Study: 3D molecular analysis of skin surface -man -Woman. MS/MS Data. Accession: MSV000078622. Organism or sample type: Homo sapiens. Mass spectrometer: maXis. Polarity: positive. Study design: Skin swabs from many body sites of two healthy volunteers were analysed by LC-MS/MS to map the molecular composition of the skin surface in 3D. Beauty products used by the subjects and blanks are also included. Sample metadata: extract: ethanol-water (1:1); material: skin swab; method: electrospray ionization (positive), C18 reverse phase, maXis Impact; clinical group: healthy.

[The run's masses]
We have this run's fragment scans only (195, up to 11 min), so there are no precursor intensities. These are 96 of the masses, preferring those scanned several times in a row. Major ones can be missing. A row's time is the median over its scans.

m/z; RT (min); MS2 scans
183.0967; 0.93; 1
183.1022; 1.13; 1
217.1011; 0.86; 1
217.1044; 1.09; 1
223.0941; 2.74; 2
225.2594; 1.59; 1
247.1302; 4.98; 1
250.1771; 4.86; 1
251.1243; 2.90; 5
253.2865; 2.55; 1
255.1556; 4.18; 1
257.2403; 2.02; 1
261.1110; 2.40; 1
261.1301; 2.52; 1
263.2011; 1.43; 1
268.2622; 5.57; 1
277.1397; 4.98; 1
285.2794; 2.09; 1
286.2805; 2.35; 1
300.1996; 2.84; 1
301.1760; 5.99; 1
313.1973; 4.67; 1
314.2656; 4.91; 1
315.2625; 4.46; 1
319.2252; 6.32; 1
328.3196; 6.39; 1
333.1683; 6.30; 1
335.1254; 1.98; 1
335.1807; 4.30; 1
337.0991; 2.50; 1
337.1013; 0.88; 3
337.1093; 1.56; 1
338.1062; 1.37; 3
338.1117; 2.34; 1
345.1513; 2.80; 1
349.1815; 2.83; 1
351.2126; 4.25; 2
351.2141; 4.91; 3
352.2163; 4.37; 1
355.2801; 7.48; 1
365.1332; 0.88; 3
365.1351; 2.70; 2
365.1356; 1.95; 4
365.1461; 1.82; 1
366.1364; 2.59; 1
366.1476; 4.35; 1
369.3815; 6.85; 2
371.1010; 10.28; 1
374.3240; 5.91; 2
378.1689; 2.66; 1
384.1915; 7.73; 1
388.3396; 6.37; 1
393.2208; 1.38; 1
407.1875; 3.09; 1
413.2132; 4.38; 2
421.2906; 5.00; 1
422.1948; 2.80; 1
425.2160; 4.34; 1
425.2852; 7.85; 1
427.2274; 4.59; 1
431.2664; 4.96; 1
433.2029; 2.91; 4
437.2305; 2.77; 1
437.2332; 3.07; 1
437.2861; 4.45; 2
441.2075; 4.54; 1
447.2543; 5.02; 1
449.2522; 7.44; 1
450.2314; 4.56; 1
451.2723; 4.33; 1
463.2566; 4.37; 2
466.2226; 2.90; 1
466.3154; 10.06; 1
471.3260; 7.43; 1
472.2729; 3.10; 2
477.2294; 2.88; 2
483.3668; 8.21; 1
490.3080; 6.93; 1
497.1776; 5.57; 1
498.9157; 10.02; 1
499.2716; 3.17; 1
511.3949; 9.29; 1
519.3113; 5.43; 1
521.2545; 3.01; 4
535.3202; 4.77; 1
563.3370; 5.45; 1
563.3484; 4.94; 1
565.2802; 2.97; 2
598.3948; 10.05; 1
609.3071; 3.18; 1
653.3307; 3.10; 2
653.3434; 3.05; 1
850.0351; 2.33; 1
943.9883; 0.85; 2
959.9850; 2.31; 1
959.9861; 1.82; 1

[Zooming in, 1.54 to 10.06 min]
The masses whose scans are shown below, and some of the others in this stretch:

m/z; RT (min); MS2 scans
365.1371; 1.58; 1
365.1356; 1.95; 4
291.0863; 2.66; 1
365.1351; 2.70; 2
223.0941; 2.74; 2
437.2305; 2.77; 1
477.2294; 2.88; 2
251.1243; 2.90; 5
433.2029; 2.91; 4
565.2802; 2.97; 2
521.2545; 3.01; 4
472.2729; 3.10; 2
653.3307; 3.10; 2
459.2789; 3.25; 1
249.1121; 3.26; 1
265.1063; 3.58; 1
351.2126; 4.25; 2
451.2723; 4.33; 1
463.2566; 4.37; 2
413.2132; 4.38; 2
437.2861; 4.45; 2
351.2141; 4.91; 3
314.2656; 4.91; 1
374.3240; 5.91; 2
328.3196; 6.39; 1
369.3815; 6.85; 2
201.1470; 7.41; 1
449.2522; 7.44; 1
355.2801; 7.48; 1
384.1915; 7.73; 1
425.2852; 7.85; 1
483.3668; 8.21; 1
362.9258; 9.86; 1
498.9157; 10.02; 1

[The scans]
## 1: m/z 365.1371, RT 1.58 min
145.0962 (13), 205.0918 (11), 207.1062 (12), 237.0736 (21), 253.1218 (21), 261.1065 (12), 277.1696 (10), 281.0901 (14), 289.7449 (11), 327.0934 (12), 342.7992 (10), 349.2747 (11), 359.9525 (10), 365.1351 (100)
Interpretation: Ion formula probably C20H22NaO5+. Another ion of the same compound would help confirm this.

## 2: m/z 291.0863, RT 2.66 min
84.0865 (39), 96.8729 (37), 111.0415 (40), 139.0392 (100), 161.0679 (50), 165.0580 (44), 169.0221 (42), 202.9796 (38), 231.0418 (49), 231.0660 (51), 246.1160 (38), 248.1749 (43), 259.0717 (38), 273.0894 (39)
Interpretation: Ion formula probably C15H15O6+. Much of the strong signal is not assigned to this ion.

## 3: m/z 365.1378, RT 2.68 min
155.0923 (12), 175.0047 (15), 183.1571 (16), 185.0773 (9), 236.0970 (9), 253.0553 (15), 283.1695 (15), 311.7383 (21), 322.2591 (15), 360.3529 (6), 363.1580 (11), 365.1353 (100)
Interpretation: Ion formula C20H22NaO5+; adduct and structure open. Another ion of the same compound would help confirm this.

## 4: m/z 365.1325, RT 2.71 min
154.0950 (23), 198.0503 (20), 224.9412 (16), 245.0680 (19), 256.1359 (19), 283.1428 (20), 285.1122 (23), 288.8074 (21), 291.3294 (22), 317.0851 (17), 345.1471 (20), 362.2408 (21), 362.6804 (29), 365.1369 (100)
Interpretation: Ion formula probably C20H22NaO5+. Another ion of the same compound would help confirm this. Much of the strong signal is not assigned to this ion.

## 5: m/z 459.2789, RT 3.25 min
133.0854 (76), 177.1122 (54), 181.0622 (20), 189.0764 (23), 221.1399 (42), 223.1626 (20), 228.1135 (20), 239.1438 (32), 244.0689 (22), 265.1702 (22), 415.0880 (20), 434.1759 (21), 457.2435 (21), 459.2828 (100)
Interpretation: [M+H]+ of C20H42O11; best candidate, uncertain: decaethylene glycol, OCCOCCOCCOCCOCCOCCOCCOCCOCCOCCO. Much of the strong signal is not assigned to this ion.

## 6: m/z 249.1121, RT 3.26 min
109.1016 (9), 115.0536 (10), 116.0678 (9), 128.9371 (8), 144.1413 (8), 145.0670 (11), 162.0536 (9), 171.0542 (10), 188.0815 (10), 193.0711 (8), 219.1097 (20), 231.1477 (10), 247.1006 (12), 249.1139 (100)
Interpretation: Ion formula probably C14H17O4+. This spectrum alone may not be enough to confirm it.

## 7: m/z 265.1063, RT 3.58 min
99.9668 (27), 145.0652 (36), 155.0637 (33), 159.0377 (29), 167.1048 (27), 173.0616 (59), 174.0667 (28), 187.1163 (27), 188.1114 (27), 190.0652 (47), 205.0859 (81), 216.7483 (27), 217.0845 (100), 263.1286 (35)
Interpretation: Ion formula probably C14H17O5+. Much of the strong signal is not assigned to this ion.

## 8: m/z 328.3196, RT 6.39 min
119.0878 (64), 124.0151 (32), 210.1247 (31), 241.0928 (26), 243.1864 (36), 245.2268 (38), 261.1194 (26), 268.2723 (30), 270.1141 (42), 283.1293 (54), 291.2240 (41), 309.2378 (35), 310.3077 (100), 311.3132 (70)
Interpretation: Ion formula probably C20H42NO2+. This scan alone may not settle the call. Much of the strong signal is not assigned to this ion.

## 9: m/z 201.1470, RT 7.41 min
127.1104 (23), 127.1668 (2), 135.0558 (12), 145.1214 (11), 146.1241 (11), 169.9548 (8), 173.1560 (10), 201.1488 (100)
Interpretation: Ion formula probably C11H21O3+. This scan alone may not settle the call.

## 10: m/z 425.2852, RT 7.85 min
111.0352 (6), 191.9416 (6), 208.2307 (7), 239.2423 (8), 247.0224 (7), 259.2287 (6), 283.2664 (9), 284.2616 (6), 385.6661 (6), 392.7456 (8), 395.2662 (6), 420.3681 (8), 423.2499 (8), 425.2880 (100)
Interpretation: Ion formula probably C22H42NaO6+. Another ion of the same compound would help confirm this.

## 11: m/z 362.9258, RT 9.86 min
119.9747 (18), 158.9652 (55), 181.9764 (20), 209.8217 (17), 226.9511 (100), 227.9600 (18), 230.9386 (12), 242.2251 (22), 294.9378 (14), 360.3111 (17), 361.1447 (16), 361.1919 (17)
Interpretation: Reads as salt cluster ion. This scan alone may not settle the call.

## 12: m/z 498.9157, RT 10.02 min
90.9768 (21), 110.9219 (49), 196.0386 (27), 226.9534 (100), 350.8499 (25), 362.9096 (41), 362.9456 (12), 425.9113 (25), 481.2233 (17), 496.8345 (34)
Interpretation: Reads as inorganic or metal-containing ion.

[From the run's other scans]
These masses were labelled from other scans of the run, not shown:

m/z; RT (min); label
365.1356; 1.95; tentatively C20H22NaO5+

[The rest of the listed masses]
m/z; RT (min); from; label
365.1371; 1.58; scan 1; tentatively C20H22NaO5+
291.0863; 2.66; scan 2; tentatively C15H15O6+ (the spectrum may be mixed)
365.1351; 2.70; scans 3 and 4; probably C20H22NaO5+
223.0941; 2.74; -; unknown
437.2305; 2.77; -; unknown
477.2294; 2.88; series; likely a PEG-type polymer or detergent, in a series with steps of C2H4O
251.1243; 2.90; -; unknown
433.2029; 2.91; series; likely a PEG-type polymer or detergent, in a series with steps of C2H4O
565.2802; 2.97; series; likely a PEG-type polymer or detergent, in a series with steps of C2H4O
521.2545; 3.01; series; likely a PEG-type polymer or detergent, in a series with steps of C2H4O
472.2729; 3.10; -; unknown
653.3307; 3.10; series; likely a PEG-type polymer or detergent, in a series with steps of C2H4O
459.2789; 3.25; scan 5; tentatively decaethylene glycol, C20H42O11 [M+H]+ (the spectrum may be mixed), usually a lab contaminant
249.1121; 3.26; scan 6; tentatively C14H17O4+
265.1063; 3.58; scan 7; tentatively C14H17O5+ (the spectrum may be mixed)
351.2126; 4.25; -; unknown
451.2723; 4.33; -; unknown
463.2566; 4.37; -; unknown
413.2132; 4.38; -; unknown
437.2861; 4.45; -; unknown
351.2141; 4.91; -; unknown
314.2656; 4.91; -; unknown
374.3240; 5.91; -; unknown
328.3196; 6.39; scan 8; tentatively C20H42NO2+ (the spectrum may be mixed)
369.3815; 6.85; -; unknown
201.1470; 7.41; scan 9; tentatively C11H21O3+
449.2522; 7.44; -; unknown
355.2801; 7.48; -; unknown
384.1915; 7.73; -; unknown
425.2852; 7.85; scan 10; tentatively C22H42NaO6+
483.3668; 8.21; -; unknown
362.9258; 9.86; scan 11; probably a salt cluster ion
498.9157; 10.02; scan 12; probably an inorganic or metal-containing ion